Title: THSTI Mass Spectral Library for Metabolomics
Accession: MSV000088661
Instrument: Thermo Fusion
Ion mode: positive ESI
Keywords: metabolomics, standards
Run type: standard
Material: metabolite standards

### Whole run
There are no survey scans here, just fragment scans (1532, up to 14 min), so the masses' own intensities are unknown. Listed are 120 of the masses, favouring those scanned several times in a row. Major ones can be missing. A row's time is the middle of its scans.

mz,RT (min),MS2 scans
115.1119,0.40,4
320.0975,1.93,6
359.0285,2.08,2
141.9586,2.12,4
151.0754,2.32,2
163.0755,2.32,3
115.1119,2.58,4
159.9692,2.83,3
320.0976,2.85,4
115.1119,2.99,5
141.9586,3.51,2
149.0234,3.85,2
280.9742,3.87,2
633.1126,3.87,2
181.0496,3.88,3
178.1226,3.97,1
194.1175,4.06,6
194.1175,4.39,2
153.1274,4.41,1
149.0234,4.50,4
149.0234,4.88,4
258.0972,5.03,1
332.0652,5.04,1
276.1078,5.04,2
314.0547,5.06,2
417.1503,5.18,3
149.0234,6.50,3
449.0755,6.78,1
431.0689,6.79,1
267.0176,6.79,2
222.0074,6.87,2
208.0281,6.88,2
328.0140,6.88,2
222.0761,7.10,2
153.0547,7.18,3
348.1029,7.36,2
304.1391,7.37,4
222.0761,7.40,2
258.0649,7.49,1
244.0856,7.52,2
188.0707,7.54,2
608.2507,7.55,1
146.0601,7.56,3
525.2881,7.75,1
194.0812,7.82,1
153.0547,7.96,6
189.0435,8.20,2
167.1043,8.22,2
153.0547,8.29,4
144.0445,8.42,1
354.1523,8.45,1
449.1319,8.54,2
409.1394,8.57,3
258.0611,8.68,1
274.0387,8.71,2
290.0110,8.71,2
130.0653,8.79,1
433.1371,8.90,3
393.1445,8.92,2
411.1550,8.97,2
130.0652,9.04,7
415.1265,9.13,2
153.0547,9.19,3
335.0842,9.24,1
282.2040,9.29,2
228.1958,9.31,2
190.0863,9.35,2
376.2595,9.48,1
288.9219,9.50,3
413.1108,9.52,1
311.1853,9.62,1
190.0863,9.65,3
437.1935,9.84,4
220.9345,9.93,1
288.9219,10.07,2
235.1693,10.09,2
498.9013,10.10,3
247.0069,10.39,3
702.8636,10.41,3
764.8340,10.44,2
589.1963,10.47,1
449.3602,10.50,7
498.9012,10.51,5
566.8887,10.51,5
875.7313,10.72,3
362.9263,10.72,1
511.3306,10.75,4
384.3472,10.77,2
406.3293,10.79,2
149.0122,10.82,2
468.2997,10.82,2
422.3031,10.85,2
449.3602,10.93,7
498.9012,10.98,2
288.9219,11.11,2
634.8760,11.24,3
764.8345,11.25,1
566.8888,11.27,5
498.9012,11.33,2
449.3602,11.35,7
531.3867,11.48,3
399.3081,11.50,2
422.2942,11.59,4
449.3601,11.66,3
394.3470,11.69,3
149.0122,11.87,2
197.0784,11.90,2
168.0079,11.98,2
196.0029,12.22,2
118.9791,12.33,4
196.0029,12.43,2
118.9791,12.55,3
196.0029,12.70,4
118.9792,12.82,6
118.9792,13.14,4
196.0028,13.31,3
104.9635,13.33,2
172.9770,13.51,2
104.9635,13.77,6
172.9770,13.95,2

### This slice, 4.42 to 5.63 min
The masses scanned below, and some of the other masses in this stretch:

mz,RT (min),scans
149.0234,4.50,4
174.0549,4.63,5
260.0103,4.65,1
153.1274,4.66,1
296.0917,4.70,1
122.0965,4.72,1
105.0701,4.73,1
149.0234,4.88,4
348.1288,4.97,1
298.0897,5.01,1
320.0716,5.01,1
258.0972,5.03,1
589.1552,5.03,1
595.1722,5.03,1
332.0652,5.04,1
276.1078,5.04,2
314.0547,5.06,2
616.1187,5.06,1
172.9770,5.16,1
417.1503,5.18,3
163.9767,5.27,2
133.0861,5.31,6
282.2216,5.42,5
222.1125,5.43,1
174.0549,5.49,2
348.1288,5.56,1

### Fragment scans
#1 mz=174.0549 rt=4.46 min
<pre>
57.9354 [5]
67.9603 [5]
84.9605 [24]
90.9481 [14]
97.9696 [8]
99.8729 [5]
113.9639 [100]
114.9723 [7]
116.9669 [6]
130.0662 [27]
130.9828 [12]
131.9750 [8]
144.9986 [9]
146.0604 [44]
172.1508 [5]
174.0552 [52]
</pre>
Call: C10H8NO2+; most likely C10H7NO2 as [M+H]+. No structure assigned. Some main peaks are unassigned, so the spectrum may be mixed.

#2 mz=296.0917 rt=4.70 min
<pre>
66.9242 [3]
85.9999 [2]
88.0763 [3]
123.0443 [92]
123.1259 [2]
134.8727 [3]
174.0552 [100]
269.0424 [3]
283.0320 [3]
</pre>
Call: Ion formula C17H14NO4+; adduct and structure open. Confidence 0.90.
Assigned peaks:
- 123.0443 = C7H7O2+
- 174.0552 = C10H8NO2+
Ranked candidates for C17H13NO4 [M+H]+:
- 4-[2-(1,3-dioxoisoindol-2-yl)ethoxy]benzaldehyde, O=Cc1ccc(OCCN2C(=O)c3ccccc3C2=O)cc1 (26%)
- O=C(c1ccc(O)cc1)C1NC=Cc2cc3c(cc21)OCO3 (in silico) (4%)
- none of these (70%)

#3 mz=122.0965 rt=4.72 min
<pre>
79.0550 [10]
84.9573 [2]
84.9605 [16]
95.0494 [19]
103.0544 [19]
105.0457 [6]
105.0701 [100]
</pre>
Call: [M+H]+ of Phenethylamine (C8H11N); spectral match. NCCc1ccccc1. Compound class: Benzenoids > Benzene and substituted derivatives.
Assigned peaks:
- 79.0550 = C6H7+ loss of C2H5N
- 105.0701 = C8H9+ loss of NH3

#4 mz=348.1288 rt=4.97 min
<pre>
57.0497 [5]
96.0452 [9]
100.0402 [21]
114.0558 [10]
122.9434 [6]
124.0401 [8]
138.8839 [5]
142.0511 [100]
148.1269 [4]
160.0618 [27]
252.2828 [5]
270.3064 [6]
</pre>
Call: Best ion formula, uncertain: C14H22NO9+. Confidence 0.81.
Assigned peaks:
- 96.0452 = C5H6NO+
- 100.0402 = C4H6NO2+
- 114.0558 = C5H8NO2+
- 124.0401 = C6H6NO2+
- 142.0511 = C6H8NO3+
- 160.0618 = C6H10NO4+

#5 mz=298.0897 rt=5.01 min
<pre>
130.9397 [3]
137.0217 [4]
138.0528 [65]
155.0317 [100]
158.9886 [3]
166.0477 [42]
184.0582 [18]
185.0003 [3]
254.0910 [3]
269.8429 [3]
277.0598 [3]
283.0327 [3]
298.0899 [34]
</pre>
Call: C11H17NNaO7+; most likely C11H17NO7 as [M+Na]+. No structure assigned. Confidence 0.72.
Assigned peaks:
- 137.0217 = C5H6NaO3+
- 138.0528 = C5H9NNaO2+
- 155.0317 = C5H8NaO4+
- 166.0477 = C6H9NNaO3+
- 184.0582 = C6H11NNaO4+
- 298.0899 = C11H17NNaO7+ (precursor)

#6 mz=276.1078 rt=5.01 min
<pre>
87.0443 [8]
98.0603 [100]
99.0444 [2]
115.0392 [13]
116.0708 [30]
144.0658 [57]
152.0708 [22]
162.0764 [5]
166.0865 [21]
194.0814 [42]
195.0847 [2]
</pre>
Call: Elutes with scan 5, and together they fit one molecule, C11H17NO7, as [M+Na]+ there and [M+H]+ here. The ion is then C11H18NO7+.
Assigned peaks:
- 87.0443 = C4H7O2+
- 98.0603 = C5H8NO+
- 115.0392 = C5H7O3+
- 116.0708 = C5H10NO2+
- 144.0658 = C6H10NO3+
- 152.0708 = C8H10NO2+
- 162.0764 = C6H12NO4+
- 166.0865 = C9H12NO2+
- 194.0814 = C10H12NO3+

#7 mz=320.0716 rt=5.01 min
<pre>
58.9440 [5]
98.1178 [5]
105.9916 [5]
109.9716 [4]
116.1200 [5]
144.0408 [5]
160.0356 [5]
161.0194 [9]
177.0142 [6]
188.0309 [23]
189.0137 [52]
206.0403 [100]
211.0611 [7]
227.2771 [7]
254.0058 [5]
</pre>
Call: Appears at about the same time as scan 5, and together they fit one molecule, C11H17NO7, as [M+Na]+ there and [M+2Na-H]+ here. Going by this scan only: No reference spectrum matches. Ranked ion formulas (unconfirmed): C12H19NO5PS+ 0.17. Precursor loses C5H8O4 to 188.0309.

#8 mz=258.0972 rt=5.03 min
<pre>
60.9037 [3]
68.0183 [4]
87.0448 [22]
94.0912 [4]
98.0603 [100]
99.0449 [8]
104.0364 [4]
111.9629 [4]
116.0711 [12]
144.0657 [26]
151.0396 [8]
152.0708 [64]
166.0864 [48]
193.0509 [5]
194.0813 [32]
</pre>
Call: C11H16NO6+; most likely C11H15NO6 as [M+H]+. No structure assigned. Confidence 0.72.
Assigned peaks:
- 87.0448 = C4H7O2+
- 98.0603 = C5H8NO+
- 99.0449 = C5H7O2+
- 116.0711 = C5H10NO2+
- 144.0657 = C6H10NO3+
- 151.0396 = C8H7O3+
- 152.0708 = C8H10NO2+
- 166.0864 = C9H12NO2+ loss of C2H4O4
- 193.0509 = C10H9O4+
- 194.0813 = C10H12NO3+ loss of CH2O2 + H2O

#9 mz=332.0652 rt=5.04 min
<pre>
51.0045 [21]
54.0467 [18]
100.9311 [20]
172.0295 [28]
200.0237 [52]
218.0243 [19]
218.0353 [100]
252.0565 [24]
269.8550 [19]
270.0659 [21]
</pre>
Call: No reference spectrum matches. No confident formula. Precursor loses C5H8O4 to 200.0237.

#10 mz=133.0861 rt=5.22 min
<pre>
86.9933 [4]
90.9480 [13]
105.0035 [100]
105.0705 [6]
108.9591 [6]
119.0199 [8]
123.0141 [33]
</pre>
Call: Best ion formula, uncertain: C6H13O3+. Some main peaks are unassigned, so the spectrum may be mixed.

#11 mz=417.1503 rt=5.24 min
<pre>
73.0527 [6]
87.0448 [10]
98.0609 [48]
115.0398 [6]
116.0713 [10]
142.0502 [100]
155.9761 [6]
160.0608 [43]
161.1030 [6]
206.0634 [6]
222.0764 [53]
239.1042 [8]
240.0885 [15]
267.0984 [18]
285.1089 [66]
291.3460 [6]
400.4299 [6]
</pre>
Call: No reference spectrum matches. Ranked ion formulas (unconfirmed): C17H25N2O10+ 0.77. The first would be C17H24N2O10 as [M+H]+. If C17H25N2O10+: assigned product ions: 285.1089 C12H17N2O6+, 267.0984 C12H15N2O5+, 239.1042 C11H15N2O4+, 222.0764 C11H12NO4+, 160.0608 C6H10NO4+, 142.0502 C6H8NO3+, 116.0713 C5H10NO2+, 115.0398 C5H7O3+, 98.0609 C5H8NO+, 87.0448 C4H7O2+. Precursor loses C5H8O4 to 285.1089.

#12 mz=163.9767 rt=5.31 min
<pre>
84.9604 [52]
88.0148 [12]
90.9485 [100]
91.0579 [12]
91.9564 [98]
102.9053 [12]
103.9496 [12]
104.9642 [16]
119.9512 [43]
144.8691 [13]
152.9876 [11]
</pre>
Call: Likely inorganic or metal-containing ion. Confidence 0.80.

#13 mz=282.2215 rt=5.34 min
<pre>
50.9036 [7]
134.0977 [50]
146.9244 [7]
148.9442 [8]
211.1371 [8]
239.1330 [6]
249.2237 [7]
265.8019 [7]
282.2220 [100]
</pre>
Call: C20H28N+; most likely C20H27N as [M+H]+. No structure assigned. A better scan would help confirm this. Confidence 0.78.
Assigned peaks:
- 134.0977 = C9H12N+
- 211.1371 = C15H17N+•
- 282.2220 = C20H28N+ (precursor)

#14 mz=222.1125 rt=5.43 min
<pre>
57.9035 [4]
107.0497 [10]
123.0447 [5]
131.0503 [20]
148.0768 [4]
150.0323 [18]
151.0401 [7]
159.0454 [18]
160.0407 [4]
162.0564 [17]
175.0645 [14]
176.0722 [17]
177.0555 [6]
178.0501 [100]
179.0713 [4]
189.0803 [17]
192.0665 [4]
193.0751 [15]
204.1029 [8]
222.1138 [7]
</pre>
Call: C12H16NO3+; most likely C12H15NO3 as [M+H]+. No structure assigned. Confidence 0.72.
Assigned peaks:
- 107.0497 = C7H7O+
- 123.0447 = C7H7O2+ loss of C5H9NO
- 131.0503 = C9H7O+ loss of C3H9NO2
- 148.0768 = C9H10NO+ loss of C3H6O2
- 150.0323 = C8H6O3+•
- 151.0401 = C8H7O3+ loss of C4H9N
- 159.0454 = C10H7O2+
- 160.0407 = C9H6NO2+
- 162.0564 = C9H8NO2+ loss of C3H8O
- 177.0555 = C10H9O3+ loss of C2H7N
- 178.0501 = C9H8NO3+ loss of C3H8
- 192.0665 = C10H10NO3+ loss of C2H6
- 204.1029 = C12H14NO2+ loss of H2O
- 222.1138 = C12H16NO3+ (precursor)

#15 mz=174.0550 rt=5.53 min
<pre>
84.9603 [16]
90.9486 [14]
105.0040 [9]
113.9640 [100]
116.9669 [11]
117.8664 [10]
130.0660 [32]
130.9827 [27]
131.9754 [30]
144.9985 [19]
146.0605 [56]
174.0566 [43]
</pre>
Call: C10H8NO2+; most likely C10H7NO2 as [M+H]+. No structure assigned. Some main peaks are unassigned, so the spectrum may be mixed.

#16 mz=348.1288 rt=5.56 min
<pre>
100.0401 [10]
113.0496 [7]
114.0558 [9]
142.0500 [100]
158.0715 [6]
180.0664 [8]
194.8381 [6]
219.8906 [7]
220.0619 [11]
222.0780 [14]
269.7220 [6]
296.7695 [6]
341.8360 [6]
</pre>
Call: Best ion formula, uncertain: C14H22NO9+. Confidence 0.81.
Assigned peaks:
- 100.0401 = C4H6NO2+
- 114.0558 = C5H8NO2+
- 142.0500 = C6H8NO3+
- 180.0664 = C9H10NO3+
- 220.0619 = C11H10NO4+
Ranked candidates for C14H21NO9 [M+H]+:
- O=C(O)CCOCCOCCOCCC(=O)ON1C(=O)CCC1=O (10%)
- CC(=O)NC1C(O)OC(C(=O)C(C)O)C(O)(C(C)=O)C1(O)C(C)=O (5%)
- none of these (85%)

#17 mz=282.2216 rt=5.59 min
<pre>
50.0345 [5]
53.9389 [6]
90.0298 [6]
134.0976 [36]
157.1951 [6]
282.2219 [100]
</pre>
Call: C20H28N+; most likely C20H27N as [M+H]+. No structure assigned. Confidence 0.90.
Assigned peaks:
- 134.0976 = C9H12N+
- 282.2219 = C20H28N+ (precursor)

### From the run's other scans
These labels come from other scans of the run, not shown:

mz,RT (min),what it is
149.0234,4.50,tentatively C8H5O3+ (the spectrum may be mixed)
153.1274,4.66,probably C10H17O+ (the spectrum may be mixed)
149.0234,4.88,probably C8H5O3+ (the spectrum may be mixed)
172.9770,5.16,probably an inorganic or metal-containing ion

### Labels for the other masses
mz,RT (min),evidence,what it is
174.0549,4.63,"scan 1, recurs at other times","probably C10H7NO2 [M+H]+ (the spectrum may be mixed) (perhaps background, or a peak's tail)"
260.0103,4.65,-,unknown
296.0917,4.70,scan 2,C17H14NO4+
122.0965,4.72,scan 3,"putatively Phenethylamine, C8H11N [M+H]+"
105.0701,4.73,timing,probably [M+H-NH3]+ of the molecule that gives 122.0965 (putatively Phenethylamine)
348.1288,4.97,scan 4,tentatively C14H22NO9+
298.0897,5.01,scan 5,probably C11H17NO7 [M+Na]+
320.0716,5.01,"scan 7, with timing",probably [M+2Na-H]+ of the molecule that gives 298.0897 (C11H17NO7)
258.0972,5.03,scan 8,probably C11H15NO6 [M+H]+
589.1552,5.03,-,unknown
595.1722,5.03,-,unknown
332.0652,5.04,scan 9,unknown
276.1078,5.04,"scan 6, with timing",probably [M+H]+ of the molecule that gives 298.0897 (C11H17NO7)
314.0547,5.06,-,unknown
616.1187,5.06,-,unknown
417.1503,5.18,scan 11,unknown
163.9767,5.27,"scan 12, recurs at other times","probably an inorganic or metal-containing ion (perhaps background, or a peak's tail)"
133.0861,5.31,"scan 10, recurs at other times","tentatively C6H13O3+ (the spectrum may be mixed) (perhaps background, or a peak's tail)"
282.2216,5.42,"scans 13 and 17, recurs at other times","probably C20H27N [M+H]+ (perhaps background, or a peak's tail)"
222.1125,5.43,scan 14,probably C12H15NO3 [M+H]+
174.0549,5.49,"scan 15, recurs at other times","probably C10H7NO2 [M+H]+ (the spectrum may be mixed) (perhaps background, or a peak's tail)"
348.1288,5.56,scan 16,tentatively C14H22NO9+

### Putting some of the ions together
- At 4.72 min, 2 masses probably come from one molecule, putatively Phenethylamine (C8H11N): 122.0965 [M+H]+ and 105.0701 [M+H-NH3]+.
- At 5.01 min, 3 masses probably come from one molecule, C11H17NO7: 298.0897 [M+Na]+, 276.1078 [M+H]+ and 320.0716 [M+2Na-H]+.